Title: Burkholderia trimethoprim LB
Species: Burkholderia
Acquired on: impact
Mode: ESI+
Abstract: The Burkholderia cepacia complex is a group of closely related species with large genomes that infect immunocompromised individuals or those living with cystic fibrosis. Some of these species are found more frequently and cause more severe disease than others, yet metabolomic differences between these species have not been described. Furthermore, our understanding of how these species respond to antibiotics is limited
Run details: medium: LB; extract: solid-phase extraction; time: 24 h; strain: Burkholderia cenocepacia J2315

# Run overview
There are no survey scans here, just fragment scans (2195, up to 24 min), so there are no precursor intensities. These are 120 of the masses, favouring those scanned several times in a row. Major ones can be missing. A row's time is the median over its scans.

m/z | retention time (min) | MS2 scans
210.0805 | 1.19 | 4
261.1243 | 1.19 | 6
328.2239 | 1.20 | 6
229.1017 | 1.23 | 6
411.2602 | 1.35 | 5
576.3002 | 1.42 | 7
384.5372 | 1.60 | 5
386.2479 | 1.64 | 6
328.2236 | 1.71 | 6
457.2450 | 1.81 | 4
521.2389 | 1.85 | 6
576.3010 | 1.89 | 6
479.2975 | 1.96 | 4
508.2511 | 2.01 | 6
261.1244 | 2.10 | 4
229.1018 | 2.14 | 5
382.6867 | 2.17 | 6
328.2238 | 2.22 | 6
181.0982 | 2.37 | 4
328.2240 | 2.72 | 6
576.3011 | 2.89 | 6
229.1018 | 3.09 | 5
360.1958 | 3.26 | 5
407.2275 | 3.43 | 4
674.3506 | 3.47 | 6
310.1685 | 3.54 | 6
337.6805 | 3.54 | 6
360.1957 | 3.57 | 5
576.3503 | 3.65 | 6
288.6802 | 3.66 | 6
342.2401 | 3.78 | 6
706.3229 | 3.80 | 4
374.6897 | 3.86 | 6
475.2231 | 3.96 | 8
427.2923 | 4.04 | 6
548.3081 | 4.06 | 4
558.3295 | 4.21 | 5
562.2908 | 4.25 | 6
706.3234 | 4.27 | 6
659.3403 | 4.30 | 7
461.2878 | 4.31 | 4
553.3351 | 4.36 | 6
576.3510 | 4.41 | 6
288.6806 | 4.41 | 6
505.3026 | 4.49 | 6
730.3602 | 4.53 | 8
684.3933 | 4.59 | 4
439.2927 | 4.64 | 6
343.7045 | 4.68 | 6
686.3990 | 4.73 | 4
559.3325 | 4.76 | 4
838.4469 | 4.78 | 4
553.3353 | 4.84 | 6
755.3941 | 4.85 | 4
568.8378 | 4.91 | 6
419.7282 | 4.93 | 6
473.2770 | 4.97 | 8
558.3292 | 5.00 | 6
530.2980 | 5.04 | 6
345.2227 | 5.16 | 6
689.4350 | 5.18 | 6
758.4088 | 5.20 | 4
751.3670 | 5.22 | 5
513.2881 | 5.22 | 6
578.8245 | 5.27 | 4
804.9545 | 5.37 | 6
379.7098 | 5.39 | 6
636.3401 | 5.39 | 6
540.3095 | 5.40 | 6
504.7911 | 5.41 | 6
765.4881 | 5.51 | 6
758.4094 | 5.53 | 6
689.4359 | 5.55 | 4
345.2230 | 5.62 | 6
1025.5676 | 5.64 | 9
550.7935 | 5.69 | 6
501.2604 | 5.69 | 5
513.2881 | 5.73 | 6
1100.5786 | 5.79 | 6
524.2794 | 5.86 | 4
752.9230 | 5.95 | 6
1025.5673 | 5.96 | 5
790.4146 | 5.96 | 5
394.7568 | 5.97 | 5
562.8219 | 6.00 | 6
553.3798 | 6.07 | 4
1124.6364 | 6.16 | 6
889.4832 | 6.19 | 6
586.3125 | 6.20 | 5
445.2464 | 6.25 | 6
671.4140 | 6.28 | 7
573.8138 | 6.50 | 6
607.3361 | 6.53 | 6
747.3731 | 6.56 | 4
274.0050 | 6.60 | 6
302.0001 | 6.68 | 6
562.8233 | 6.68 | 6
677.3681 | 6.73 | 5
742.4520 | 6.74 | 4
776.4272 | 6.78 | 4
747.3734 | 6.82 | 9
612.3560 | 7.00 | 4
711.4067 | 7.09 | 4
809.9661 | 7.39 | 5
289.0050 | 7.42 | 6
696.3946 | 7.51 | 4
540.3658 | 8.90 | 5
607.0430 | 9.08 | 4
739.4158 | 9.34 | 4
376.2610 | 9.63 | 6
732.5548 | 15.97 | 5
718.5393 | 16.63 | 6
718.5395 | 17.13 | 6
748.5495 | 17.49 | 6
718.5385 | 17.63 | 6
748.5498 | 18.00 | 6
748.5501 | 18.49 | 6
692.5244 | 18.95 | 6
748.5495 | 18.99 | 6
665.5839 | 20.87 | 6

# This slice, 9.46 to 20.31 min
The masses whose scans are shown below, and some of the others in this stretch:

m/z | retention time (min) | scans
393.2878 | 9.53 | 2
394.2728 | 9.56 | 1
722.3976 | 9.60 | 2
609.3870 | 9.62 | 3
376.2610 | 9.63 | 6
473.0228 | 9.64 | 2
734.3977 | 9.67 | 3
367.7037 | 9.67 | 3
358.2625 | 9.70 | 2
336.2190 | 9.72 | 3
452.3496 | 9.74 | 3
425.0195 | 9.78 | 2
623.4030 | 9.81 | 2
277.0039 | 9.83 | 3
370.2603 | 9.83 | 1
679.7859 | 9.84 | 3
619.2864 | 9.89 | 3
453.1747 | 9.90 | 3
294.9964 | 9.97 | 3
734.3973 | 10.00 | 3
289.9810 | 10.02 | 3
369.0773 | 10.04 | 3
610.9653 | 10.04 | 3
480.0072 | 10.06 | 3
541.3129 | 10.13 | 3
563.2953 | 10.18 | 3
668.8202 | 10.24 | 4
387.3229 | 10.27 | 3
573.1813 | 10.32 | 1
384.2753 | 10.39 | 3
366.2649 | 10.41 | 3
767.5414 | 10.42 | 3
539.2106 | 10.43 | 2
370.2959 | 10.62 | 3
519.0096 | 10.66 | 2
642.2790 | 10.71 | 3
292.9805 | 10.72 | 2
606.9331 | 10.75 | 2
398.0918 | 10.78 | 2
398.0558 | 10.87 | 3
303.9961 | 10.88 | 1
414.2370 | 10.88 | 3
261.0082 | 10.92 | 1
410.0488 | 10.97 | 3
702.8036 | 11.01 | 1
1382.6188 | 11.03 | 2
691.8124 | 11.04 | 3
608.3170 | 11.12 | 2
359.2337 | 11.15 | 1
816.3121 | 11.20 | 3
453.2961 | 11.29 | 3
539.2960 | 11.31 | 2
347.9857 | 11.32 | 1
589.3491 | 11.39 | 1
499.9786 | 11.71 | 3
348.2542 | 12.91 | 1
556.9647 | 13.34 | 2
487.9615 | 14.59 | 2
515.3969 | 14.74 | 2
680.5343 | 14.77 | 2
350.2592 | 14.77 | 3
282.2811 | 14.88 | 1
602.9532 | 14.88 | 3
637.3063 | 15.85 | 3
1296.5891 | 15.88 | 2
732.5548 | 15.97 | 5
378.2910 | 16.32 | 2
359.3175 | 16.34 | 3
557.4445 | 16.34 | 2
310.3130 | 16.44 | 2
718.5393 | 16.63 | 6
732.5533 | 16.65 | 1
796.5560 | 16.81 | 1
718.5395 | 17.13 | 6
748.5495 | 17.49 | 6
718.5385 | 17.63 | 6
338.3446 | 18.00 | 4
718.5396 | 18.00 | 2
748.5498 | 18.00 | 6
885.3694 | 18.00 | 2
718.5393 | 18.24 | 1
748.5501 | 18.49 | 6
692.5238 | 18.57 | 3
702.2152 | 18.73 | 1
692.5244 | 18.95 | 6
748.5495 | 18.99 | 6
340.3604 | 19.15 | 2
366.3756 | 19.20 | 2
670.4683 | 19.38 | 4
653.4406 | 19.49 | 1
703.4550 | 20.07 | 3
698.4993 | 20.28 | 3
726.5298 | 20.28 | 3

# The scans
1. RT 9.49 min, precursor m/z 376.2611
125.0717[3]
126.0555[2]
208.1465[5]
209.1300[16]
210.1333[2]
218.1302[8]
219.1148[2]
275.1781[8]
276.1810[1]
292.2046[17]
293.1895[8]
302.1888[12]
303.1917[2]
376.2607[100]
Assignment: [M+H]+ of C21H33N3O3, probably CC(C)(C)C(=O)Nc1cc(NC(=O)C(C)(C)C)cc(NC(=O)C(C)(C)C)c1. Confidence 0.71.
Candidates for C21H33N3O3 [M+H]+, with the chance of each:
CC(C)(C)C(=O)Nc1cc(NC(=O)C(C)(C)C)cc(NC(=O)C(C)(C)C)c1 (71%)
not listed (29%)
Assigned peaks:
125.0717 C6H9N2O+
126.0555 C6H8NO2+
208.1465 C11H18N3O+
209.1300 C11H17N2O2+
218.1302 C12H16N3O+
219.1148 C12H15N2O2+
275.1781 C16H23N2O2+ (*c1cc(NC(=O)C(C)(C)C)cc(NC(=O)C(C)(C)C)c1)
292.2046 C16H26N3O2+ (*Nc1cc(NC(=O)C(C)(C)C)cc(NC(=O)C(C)(C)C)c1)
302.1888 C17H24N3O2+ (loss of C4H10O)
376.2607 C21H34N3O3+ precursor

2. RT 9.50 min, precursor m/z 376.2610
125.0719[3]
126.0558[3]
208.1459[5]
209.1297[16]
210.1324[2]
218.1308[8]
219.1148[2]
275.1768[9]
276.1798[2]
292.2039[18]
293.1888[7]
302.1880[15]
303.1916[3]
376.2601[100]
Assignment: [M+H]+ of C21H33N3O3, probably CC(C)(C)C(=O)Nc1cc(NC(=O)C(C)(C)C)cc(NC(=O)C(C)(C)C)c1. Confidence 0.71.
Candidates for C21H33N3O3 [M+H]+, with the chance of each:
CC(C)(C)C(=O)Nc1cc(NC(=O)C(C)(C)C)cc(NC(=O)C(C)(C)C)c1 (71%)
not listed (29%)
Assigned peaks:
125.0719 C6H9N2O+
126.0558 C6H8NO2+
208.1459 C11H18N3O+
209.1297 C11H17N2O2+
218.1308 C12H16N3O+
219.1148 C12H15N2O2+
275.1768 C16H23N2O2+ (*c1cc(NC(=O)C(C)(C)C)cc(NC(=O)C(C)(C)C)c1)
292.2039 C16H26N3O2+ (*Nc1cc(NC(=O)C(C)(C)C)cc(NC(=O)C(C)(C)C)c1)
293.1888 C16H25N2O3+ (loss of C5H9N)
302.1880 C17H24N3O2+ (loss of C4H10O)
376.2601 C21H34N3O3+ precursor

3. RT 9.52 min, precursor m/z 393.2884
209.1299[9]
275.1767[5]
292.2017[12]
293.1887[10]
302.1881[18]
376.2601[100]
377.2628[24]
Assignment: [M+NH4]+ of C21H33N3O3; best candidate, uncertain: CC(C)(C)C(=O)Nc1cc(NC(=O)C(C)(C)C)cc(NC(=O)C(C)(C)C)c1. Confidence 0.51.
Candidates for C21H33N3O3 [M+NH4]+, with the chance of each:
CC(C)(C)C(=O)Nc1cc(NC(=O)C(C)(C)C)cc(NC(=O)C(C)(C)C)c1 (51%)
N-[3,5-bis(2-methylbutanoylamino)phenyl]-2-methylbutanamide, CCC(C)C(=O)Nc1cc(NC(=O)C(C)CC)cc(NC(=O)C(C)CC)c1 (5%)
not listed (44%)
Assigned peaks:
209.1299 C11H17N2O2+
275.1767 C16H23N2O2+
292.2017 C16H26N3O2+
293.1887 C16H25N2O3+
302.1881 C19H26O3+•
376.2601 C21H34N3O3+ (loss of NH3)

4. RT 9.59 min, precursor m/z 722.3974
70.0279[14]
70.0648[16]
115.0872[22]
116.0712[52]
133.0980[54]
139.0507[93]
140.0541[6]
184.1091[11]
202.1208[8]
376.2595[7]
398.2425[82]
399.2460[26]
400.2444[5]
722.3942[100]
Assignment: Small ions: 116.0712 C5H10NO2+, 115.0872 C5H11N2O+, 70.0648 C4H8N+, 70.0279 C3H4NO+. No confident formula. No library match.

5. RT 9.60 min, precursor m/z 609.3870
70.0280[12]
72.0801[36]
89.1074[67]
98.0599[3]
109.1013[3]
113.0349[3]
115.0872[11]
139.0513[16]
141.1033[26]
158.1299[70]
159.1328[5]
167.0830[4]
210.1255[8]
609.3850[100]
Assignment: Small ions: 115.0872 C5H11N2O+, 89.1074 C4H13N2+, 72.0801 C4H10N+, 70.0280 C3H4NO+. No confident formula. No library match.

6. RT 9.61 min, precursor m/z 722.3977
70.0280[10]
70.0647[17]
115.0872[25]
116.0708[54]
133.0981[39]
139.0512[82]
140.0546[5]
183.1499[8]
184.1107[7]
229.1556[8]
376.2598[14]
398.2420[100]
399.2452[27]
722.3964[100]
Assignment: Small ions: 116.0708 C5H10NO2+, 115.0872 C5H11N2O+, 70.0647 C4H8N+, 70.0280 C3H4NO+. No confident formula. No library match.

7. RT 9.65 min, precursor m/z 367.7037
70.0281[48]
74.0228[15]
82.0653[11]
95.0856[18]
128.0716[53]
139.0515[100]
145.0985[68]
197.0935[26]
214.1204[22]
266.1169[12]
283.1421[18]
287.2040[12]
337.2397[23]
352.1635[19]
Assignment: Small ions: 95.0856 C7H11+, 82.0653 C5H8N+, 74.0228 C2H4NO2+, 70.0281 C3H4NO+. No confident formula. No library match.

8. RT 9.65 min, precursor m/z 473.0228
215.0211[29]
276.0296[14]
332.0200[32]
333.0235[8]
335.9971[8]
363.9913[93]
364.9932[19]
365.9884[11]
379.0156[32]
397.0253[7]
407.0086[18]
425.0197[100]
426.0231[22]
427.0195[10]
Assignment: Reads as iron adduct ion (FeC14H20NO12Na+). Confidence 0.61.

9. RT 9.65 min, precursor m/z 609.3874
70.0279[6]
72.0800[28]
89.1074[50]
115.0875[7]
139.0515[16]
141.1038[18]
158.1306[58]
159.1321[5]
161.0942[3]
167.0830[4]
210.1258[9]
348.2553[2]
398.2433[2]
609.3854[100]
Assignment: Small ions: 141.1038 C7H13N2O+, 115.0875 C5H11N2O+, 89.1074 C4H13N2+, 72.0800 C4H10N+, 70.0279 C3H4NO+. No confident formula. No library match.

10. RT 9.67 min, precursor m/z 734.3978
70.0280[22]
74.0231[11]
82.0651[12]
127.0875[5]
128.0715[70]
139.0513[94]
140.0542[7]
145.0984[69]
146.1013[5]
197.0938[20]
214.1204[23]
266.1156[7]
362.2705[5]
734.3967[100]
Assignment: Small ions: 82.0651 C5H8N+, 74.0231 C2H4NO2+, 70.0280 C3H4NO+. No confident formula. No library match.

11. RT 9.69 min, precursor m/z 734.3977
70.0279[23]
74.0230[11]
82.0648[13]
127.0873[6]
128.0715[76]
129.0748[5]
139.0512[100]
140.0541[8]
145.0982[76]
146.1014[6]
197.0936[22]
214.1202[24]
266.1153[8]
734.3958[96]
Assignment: Small ions: 74.0230 C2H4NO2+, 70.0279 C3H4NO+. No confident formula. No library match.

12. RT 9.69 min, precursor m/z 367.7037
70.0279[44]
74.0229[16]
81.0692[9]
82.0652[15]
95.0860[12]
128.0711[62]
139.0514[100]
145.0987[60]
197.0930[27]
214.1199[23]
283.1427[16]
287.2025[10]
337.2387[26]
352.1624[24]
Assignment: Small ions: 95.0860 C7H11+, 82.0652 C5H8N+, 74.0229 C2H4NO2+, 70.0279 C3H4NO+. No confident formula. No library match.

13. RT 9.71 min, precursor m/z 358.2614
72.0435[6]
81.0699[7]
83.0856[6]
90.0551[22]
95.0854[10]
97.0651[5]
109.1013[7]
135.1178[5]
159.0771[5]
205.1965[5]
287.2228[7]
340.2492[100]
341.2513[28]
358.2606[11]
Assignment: Ion C19H36NO5+, likely [M+H]+ of C19H35NO5; structure open. Confidence 0.98.
Candidates for C19H35NO5 [M+H]+, with the chance of each:
O=C(O)CCCCCCCCCCCCCCC(=O)NCCC(=O)O (in silico) (17%)
not listed (83%)
Assigned peaks:
72.0435 C3H6NO+
81.0699 C6H9+
83.0856 C6H11+
90.0551 C3H8NO2+
95.0854 C7H11+
97.0651 C6H9O+
109.1013 C8H13+
135.1178 C10H15+
205.1965 C15H25+
287.2228 C16H31O4+ (loss of C3H5NO)
340.2492 C19H34NO4+ (loss of H2O)
358.2606 C19H36NO5+ precursor

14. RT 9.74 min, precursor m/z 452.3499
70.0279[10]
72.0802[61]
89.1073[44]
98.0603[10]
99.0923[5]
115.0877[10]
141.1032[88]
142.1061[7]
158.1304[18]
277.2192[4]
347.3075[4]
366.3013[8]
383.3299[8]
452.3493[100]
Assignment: Ion C25H46N3O4+; neutral C25H45N3O4, RDBE 5; structure open.
Assigned peaks:
70.0279 C3H4NO+
72.0802 C4H10N+
89.1073 C4H13N2+
98.0603 C5H8NO+
99.0923 C5H11N2+
115.0877 C5H11N2O+
141.1032 C7H13N2O+
158.1304 C7H16N3O+
277.2192 C18H29O2+
347.3075 C22H39N2O+
366.3013 C22H40NO3+ (loss of C3H6N2O)
383.3299 C22H43N2O3+ (loss of C3H3NO)
452.3493 C25H46N3O4+ precursor

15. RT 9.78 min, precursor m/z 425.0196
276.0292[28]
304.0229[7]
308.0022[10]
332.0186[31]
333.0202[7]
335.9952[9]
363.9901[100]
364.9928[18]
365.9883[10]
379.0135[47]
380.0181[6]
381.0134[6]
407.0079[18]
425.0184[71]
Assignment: Mass differences fit H2O to 407.0079, CH2O2 to 379.0135. No confident formula. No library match.

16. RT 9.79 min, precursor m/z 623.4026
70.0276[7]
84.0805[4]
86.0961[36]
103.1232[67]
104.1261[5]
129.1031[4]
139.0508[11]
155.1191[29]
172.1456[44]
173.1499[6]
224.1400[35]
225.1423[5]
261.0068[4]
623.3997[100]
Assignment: Small ions: 103.1232 C5H15N2+, 86.0961 C5H12N+, 84.0805 C5H10N+. No confident formula. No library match.

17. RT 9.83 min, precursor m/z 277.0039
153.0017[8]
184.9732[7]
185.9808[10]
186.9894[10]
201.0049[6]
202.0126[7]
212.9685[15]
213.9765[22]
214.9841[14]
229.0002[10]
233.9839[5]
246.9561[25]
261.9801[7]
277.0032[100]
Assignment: Ion C10H13O3S3+, likely [M+H]+ of C10H12O3S3; structure open. Confidence 0.96.
Assigned peaks:
153.0017 C7H5O2S+
184.9732 C7H5O2S2+ (loss of C3H8OS)
185.9808 C7H6O2S2+•
186.9894 C7H7O2S2+ (loss of C3H6OS)
201.0049 C8H9O2S2+ (loss of C2H4OS)
202.0126 C8H10O2S2+•
212.9685 C8H5O3S2+
213.9765 C8H6O3S2+•
214.9841 C8H7O3S2+ (loss of C2H6S)
229.0002 C9H9O3S2+ (loss of CH4S)
233.9839 C8H10O2S3+•
246.9561 C8H7O3S3+ (loss of C2H6)
261.9801 C9H10O3S3+•
277.0032 C10H13O3S3+ precursor

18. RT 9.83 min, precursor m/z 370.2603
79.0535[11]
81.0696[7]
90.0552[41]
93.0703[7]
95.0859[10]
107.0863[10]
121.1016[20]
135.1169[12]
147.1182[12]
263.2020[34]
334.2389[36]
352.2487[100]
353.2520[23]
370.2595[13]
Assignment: The ion is C20H36NO5+. Confidence 0.99.
Assigned peaks:
79.0535 C6H7+
81.0696 C6H9+
90.0552 C3H8NO2+
93.0703 C7H9+
95.0859 C7H11+
107.0863 C8H11+
121.1016 C9H13+
135.1169 C10H15+
147.1182 C11H15+
263.2020 C17H27O2+
334.2389 C20H32NO3+ (loss of 2 H2O)
352.2487 C20H34NO4+ (loss of H2O)
370.2595 C20H36NO5+ precursor

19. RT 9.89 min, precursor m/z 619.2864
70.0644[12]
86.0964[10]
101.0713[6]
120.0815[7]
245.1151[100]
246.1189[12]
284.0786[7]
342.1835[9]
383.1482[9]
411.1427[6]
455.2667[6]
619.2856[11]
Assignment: Small ions: 120.0815 C8H10N+, 101.0713 C4H9N2O+, 86.0964 C5H12N+, 70.0644 C4H8N+. No confident formula. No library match.

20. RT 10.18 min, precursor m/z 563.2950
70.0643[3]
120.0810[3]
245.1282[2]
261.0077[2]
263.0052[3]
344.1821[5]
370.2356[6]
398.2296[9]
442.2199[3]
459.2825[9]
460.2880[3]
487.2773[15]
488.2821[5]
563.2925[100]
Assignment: Small ions: 120.0810 C8H10N+, 70.0643 C4H8N+. No confident formula. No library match.

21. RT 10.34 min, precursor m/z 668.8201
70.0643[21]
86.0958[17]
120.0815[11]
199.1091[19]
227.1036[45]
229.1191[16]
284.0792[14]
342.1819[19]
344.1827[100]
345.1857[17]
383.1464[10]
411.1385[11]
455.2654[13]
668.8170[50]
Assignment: Small ions: 120.0815 C8H10N+, 86.0958 C5H12N+, 70.0643 C4H8N+. No confident formula. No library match.

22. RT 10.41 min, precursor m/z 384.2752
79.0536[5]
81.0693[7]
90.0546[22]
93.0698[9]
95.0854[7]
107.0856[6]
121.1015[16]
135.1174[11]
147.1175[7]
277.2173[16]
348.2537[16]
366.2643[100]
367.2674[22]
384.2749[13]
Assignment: Ion C21H38NO5+, likely [M+H]+ of C21H37NO5; structure open. Confidence 0.91.
Assigned peaks:
79.0536 C6H7+
81.0693 C6H9+
90.0546 C3H8NO2+
93.0698 C7H9+
95.0854 C7H11+
107.0856 C8H11+
121.1015 C9H13+
135.1174 C10H15+
147.1175 C11H15+
277.2173 C18H29O2+
348.2537 C21H34NO3+ (loss of 2 H2O)
366.2643 C21H36NO4+ (loss of H2O)
384.2749 C21H38NO5+ precursor

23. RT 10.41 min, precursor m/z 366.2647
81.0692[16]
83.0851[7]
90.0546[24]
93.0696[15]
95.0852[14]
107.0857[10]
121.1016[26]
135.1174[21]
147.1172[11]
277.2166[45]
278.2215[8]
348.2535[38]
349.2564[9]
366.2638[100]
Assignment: Elutes with scan 22, and together they fit one molecule, C21H37NO5, as [M+H]+ there and [M+H-H2O]+ here. The ion is then C21H36NO4+.
Assigned peaks:
81.0692 C6H9+
83.0851 C6H11+
90.0546 C3H8NO2+
93.0696 C7H9+
95.0852 C7H11+
107.0857 C8H11+
121.1016 C9H13+
135.1174 C10H15+
147.1172 C11H15+
277.2166 C18H29O2+ (loss of C3H7NO2)
348.2535 C21H34NO3+ (loss of H2O)
366.2638 C21H36NO4+ precursor

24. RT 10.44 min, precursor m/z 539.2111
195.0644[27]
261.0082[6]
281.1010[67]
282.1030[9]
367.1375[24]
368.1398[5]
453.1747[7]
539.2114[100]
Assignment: The ion is C24H36NaO12+. Confidence 1.00.
Assigned peaks:
195.0644 C8H12NaO4+
281.1010 C12H18NaO6+
367.1375 C16H24NaO8+
539.2114 C24H36NaO12+ precursor

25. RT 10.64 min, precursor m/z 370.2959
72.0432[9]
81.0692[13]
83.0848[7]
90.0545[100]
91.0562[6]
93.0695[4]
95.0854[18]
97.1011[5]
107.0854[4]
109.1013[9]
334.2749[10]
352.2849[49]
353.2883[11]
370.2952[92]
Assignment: The ion is C21H40NO4+. Confidence 1.00.
Assigned peaks:
81.0692 C6H9+
83.0848 C6H11+
90.0545 C3H8NO2+
93.0695 C7H9+
95.0854 C7H11+
97.1011 C7H13+
107.0854 C8H11+
109.1013 C8H13+
334.2749 C21H36NO2+ (loss of 2 H2O)
352.2849 C21H38NO3+ (loss of H2O)
370.2952 C21H40NO4+ precursor

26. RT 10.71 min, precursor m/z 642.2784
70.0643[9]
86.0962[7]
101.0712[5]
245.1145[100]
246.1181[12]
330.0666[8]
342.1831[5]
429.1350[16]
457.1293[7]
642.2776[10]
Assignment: Ion formula probably C28H45NNaO14+. Another ion of the same compound would help confirm this. Confidence 0.76.
Assigned peaks:
70.0643 C4H8N+
86.0962 C5H12N+
245.1145 C13H18NaO3+
642.2776 C28H45NNaO14+ precursor

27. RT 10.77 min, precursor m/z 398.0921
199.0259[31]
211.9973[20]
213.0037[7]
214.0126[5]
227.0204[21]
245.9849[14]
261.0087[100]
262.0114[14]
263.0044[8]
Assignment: Tentative formulas, best first: C17H20NO8S+ 0.71. Under C17H20NO8S+: peaks explained: 261.0087 C9H9O7S+, 227.0204 C9H7O7+, 213.0037 C8H5O7+, 199.0259 C8H7O6+. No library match.

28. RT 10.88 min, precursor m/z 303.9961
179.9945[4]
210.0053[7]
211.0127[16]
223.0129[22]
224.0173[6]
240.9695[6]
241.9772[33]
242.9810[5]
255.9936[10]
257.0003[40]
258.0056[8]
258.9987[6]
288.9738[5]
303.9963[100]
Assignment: Mass differences fit CH4S to 255.9936. Tentative formulas, best first: C10H10NO6S2+ 0.66. The first would be C10H9NO6S2 as [M+H]+. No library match.

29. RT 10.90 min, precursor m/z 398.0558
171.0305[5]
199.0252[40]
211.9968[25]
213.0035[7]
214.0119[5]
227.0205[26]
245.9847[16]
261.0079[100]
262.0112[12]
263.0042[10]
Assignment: Tentative formulas, best first: C16H16NO9S+ 0.74. Under C16H16NO9S+: assigned product ions: 261.0079 C9H9O7S+, 227.0205 C9H7O7+, 213.0035 C8H5O7+, 199.0252 C8H7O6+, 171.0305 C7H7O5+. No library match.

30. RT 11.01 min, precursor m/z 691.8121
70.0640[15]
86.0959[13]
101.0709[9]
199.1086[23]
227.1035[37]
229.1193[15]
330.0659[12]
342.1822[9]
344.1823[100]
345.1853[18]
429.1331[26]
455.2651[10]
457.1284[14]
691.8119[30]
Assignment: Small ions: 101.0709 C4H9N2O+, 86.0959 C5H12N+. No confident formula. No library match.

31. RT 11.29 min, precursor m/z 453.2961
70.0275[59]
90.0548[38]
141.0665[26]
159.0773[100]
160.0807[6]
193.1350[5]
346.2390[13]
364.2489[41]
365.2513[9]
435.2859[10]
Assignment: The ion is C24H41N2O6+. Confidence 0.94. Likely class: Carboxylic acids and derivatives.
Assigned peaks:
90.0548 C3H8NO2+
141.0665 C6H9N2O2+
159.0773 C6H11N2O3+
193.1350 C11H17N2O+
346.2390 C21H32NO3+
364.2489 C21H34NO4+ (loss of C3H7NO2)
435.2859 C24H39N2O5+ (loss of H2O)

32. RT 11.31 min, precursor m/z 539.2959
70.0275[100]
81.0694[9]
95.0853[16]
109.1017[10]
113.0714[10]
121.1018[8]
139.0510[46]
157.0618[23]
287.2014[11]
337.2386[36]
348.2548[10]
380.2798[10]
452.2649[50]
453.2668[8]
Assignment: Ion formula probably C27H43N2O9+. Confidence 0.59.
Assigned peaks:
81.0694 C6H9+
95.0853 C7H11+
109.1017 C8H13+
113.0714 C5H9N2O+
121.1018 C9H13+
139.0510 C6H7N2O2+
157.0618 C6H9N2O3+
287.2014 C19H27O2+
337.2386 C20H33O4+
348.2548 C21H34NO3+
380.2798 C22H38NO4+
452.2649 C24H38NO7+ (loss of C3H5NO2)

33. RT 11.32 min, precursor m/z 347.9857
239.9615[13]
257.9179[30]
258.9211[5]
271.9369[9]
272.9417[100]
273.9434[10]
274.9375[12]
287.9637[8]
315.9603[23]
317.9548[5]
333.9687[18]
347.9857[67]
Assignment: Reads as inorganic or metal-containing ion. Confidence 0.80.

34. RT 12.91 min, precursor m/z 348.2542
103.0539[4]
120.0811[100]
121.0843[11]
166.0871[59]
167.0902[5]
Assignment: Neutral formula C21H33NO3 ([M+H]+); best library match N-Dodecanoylphenylalanine, SMILES CCCCCCCCCCCC(=O)NC(Cc1ccccc1)C(=O)O. Chain, branch and double-bond positions are not determined.
Assigned peaks:
103.0539 C8H7+
120.0811 C8H10N+
166.0871 C9H12NO2+

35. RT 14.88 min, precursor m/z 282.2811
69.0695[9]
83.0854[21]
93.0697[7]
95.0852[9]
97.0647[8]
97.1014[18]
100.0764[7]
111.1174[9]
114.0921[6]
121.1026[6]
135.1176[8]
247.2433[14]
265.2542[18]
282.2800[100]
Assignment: C18H35NO, [M+H]+: FA 18:1 amide or an isomer (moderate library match). The chain is known only by its carbons and double bonds.
Assigned peaks:
69.0695 C5H9+
83.0854 C6H11+
93.0697 C7H9+
95.0852 C7H11+
97.0647 C6H9O+
97.1014 C7H13+
100.0764 C5H10NO+
111.1174 C8H15+
114.0921 C6H12NO+
121.1026 C9H13+
135.1176 C10H15+
247.2433 C18H31+ (loss of H2O + NH3)
265.2542 C18H33O+ (loss of NH3)
282.2800 C18H36NO+ precursor

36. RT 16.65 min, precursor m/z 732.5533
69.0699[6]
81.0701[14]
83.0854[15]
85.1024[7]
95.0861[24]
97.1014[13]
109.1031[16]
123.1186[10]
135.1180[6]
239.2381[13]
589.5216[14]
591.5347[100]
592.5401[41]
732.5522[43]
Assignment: The ion is C40H79NO8P+. Confidence 0.99. Likely class: Glycerophospholipids.
Assigned peaks:
69.0699 C5H9+
81.0701 C6H9+
83.0854 C6H11+
85.1024 C6H13+
95.0861 C7H11+
97.1014 C7H13+
123.1186 C9H15+
135.1180 C10H15+
239.2381 C16H31O+
589.5216 C38H69O4+
591.5347 C38H71O4+
732.5522 C40H79NO8P+ precursor

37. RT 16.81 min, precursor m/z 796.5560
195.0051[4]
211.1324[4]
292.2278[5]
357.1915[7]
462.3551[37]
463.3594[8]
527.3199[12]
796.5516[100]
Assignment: Tentatively Rhizoleucinoside, CCCCCCCC(CC(=O)NC(CO)CC(C)C)OC(=O)CC(CCCCCCC)OC(=O)CC(CCCCCCC)OC1OC(C)C(O)C(O)C1O or a related isomer (C42H79NO11, [M+Na]+). Confidence 0.66. Likely class: Fatty Acyls.
Assigned peaks:
462.3551 C26H49NNaO4+
796.5516 C42H79NNaO11+ precursor

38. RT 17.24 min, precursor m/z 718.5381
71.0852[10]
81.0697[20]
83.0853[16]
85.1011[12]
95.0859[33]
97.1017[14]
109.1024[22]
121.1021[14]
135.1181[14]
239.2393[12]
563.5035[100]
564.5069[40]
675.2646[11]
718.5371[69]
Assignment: The ion is C39H77NO8P+. Confidence 0.99.
Assigned peaks:
71.0852 C5H11+
81.0697 C6H9+
83.0853 C6H11+
85.1011 C6H13+
95.0859 C7H11+
97.1017 C7H13+
109.1024 C8H13+
121.1021 C9H13+
135.1181 C10H15+
239.2393 C16H31O+
563.5035 C36H67O4+
718.5371 C39H77NO8P+ precursor

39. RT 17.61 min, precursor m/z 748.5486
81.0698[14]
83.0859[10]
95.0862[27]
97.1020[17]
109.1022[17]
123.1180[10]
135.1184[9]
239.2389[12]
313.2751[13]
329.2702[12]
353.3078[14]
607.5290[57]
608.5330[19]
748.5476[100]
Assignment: The ion is C40H79NO9P+. Confidence 0.93. Likely class: Glycerophospholipids.
Assigned peaks:
81.0698 C6H9+
83.0859 C6H11+
95.0862 C7H11+
97.1020 C7H13+
109.1022 C8H13+
123.1180 C9H15+
135.1184 C10H15+
239.2389 C16H31O+
313.2751 C19H37O3+
329.2702 C19H37O4+
353.3078 C22H41O3+
607.5290 C38H71O5+
748.5476 C40H79NO9P+ precursor

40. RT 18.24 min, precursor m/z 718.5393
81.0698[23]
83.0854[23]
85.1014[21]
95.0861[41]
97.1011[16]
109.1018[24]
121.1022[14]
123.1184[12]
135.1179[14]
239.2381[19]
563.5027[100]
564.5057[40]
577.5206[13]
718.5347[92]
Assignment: Level 3: related to PC 30:0, with +C (+12.0000 Da). So [M+H]+ of C39H76NO8P. The link is tentative.
Assigned peaks:
95.0861 C7H11+
97.1011 C7H13+
109.1018 C8H13+
121.1022 C9H13+
123.1184 C9H15+
135.1179 C10H15+
239.2381 C16H31O+
563.5027 C36H67O4+
718.5347 C39H77NO8P+ precursor

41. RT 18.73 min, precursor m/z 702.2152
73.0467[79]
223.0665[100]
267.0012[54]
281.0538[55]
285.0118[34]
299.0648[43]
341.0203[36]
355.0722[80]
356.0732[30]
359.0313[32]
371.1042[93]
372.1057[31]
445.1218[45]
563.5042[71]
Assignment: No confident formula. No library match.

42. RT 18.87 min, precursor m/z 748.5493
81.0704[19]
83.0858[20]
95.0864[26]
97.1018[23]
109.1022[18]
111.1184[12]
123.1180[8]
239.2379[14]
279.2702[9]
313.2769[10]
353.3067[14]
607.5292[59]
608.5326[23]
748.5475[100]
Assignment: The ion is C40H79NO9P+. Confidence 0.93. Likely class: Glycerophospholipids.
Assigned peaks:
81.0704 C6H9+
83.0858 C6H11+
95.0864 C7H11+
97.1018 C7H13+
109.1022 C8H13+
111.1184 C8H15+
123.1180 C9H15+
239.2379 C16H31O+
279.2702 C19H35O+
313.2769 C19H37O3+
353.3067 C22H41O3+
607.5292 C38H71O5+
748.5475 C40H79NO9P+ precursor

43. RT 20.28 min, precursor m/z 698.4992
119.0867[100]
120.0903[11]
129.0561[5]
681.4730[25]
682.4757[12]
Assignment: Ion C42H68NO7+, likely [M+NH4]+ of C42H64O7; structure open. Confidence 0.72.
Candidates for C42H64O7 [M+NH4]+, with the chance of each:
CCCCCCCCCCCCCCCCCC(=O)OCC(O)C1OC(c2ccc(C)c(C)c2)OC2COC(c3ccc(C)c(C)c3)OC21 (33%)
not listed (67%)
Assigned peaks:
119.0867 C9H11+
129.0561 C6H9O3+
681.4730 C42H65O7+ (loss of NH3)

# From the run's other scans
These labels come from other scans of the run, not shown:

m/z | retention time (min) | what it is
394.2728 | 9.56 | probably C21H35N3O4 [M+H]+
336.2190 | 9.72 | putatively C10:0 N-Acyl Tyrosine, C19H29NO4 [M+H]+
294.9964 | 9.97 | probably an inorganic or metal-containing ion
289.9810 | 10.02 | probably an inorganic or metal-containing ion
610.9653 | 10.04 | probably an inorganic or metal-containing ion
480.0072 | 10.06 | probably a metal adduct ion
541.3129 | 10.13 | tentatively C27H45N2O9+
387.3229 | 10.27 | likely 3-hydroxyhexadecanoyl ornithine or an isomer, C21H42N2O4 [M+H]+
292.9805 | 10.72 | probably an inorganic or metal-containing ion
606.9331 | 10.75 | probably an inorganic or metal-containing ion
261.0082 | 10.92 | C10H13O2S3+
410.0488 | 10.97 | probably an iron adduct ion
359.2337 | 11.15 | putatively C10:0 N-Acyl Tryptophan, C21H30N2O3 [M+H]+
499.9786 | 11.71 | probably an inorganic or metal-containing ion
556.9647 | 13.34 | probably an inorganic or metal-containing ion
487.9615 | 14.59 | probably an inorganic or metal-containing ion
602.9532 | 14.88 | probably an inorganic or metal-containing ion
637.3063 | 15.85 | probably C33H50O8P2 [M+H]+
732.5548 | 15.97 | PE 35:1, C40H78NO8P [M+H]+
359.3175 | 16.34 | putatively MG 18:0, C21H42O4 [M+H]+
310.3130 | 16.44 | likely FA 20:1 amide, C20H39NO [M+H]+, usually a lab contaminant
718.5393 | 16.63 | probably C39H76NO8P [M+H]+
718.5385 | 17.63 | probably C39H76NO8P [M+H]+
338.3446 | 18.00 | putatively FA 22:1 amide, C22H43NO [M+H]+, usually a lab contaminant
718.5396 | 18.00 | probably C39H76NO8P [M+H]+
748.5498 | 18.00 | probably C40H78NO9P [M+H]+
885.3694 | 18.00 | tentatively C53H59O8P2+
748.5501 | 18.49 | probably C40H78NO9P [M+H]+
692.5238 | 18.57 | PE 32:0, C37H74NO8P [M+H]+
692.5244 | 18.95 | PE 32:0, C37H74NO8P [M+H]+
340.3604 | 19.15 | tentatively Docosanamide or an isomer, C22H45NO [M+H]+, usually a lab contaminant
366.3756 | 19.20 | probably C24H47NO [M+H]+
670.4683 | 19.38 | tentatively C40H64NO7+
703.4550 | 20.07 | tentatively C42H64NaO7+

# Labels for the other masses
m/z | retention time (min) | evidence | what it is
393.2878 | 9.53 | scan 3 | tentatively CC(C)(C)C(=O)Nc1cc(NC(=O)C(C)(C)C)cc(NC(=O)C(C)(C)C)c1, C21H33N3O3 [M+NH4]+, usually a lab contaminant
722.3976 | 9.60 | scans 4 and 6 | unknown
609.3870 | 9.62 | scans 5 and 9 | unknown
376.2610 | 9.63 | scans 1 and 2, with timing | likely CC(C)(C)C(=O)Nc1cc(NC(=O)C(C)(C)C)cc(NC(=O)C(C)(C)C)c1, C21H33N3O3 [M+H]+, usually a lab contaminant, though it may just be [M+H-H2O]+ of the molecule that gives 394.2728 (C21H35N3O4)
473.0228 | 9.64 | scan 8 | probably an iron adduct ion
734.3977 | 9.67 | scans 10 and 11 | unknown
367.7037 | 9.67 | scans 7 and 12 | unknown
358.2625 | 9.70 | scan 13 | probably C19H35NO5 [M+H]+
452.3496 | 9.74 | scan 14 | C25H46N3O4+
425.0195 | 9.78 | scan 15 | unknown
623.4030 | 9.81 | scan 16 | unknown
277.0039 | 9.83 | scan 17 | probably C10H12O3S3 [M+H]+
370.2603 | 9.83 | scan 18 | C20H36NO5+
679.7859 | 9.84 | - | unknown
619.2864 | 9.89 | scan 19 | unknown
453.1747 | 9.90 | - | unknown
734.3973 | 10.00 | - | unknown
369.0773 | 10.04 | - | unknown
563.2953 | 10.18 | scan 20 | unknown
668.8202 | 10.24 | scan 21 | unknown
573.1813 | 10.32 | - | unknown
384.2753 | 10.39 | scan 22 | probably C21H37NO5 [M+H]+
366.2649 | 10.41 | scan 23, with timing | probably [M+H-H2O]+ of the molecule that gives 384.2753 (C21H37NO5)
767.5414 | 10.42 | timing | probably [2M+H]+ of the molecule that gives 384.2753 (C21H37NO5)
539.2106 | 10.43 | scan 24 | C24H36NaO12+
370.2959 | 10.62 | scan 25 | C21H40NO4+
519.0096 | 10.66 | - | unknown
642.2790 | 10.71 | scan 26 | tentatively C28H45NNaO14+
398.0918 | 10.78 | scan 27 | unknown
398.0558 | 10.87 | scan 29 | unknown
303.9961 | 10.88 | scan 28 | unknown
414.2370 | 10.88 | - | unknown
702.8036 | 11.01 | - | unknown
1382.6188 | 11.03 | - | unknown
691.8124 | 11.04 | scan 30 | unknown
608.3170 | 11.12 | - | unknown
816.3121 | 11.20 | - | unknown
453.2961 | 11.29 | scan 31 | C24H41N2O6+
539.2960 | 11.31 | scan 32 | tentatively C27H43N2O9+
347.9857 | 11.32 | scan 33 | probably an inorganic or metal-containing ion
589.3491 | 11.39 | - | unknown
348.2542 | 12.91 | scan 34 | putatively N-Dodecanoylphenylalanine or an isomer, C21H33NO3 [M+H]+
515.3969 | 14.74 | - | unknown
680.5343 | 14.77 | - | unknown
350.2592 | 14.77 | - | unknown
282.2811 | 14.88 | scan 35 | tentatively FA 18:1 amide or an isomer, C18H35NO [M+H]+, usually a lab contaminant
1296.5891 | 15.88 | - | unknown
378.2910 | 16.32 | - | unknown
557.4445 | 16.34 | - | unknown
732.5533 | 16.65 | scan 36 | C40H79NO8P+
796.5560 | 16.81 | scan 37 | tentatively Rhizoleucinoside or an isomer, C42H79NO11 [M+Na]+
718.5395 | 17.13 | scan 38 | C39H77NO8P+
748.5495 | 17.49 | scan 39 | C40H79NO9P+
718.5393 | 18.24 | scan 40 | probably C39H76NO8P [M+H]+
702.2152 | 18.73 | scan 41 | unknown
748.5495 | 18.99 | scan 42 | C40H79NO9P+
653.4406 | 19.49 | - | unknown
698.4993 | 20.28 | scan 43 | probably C42H64O7 [M+NH4]+
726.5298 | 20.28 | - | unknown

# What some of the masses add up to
- At 10.39 min, 3 masses probably come from one molecule, C21H37NO5: 384.2753 [M+H]+, 366.2649 [M+H-H2O]+ and 767.5414 [2M+H]+.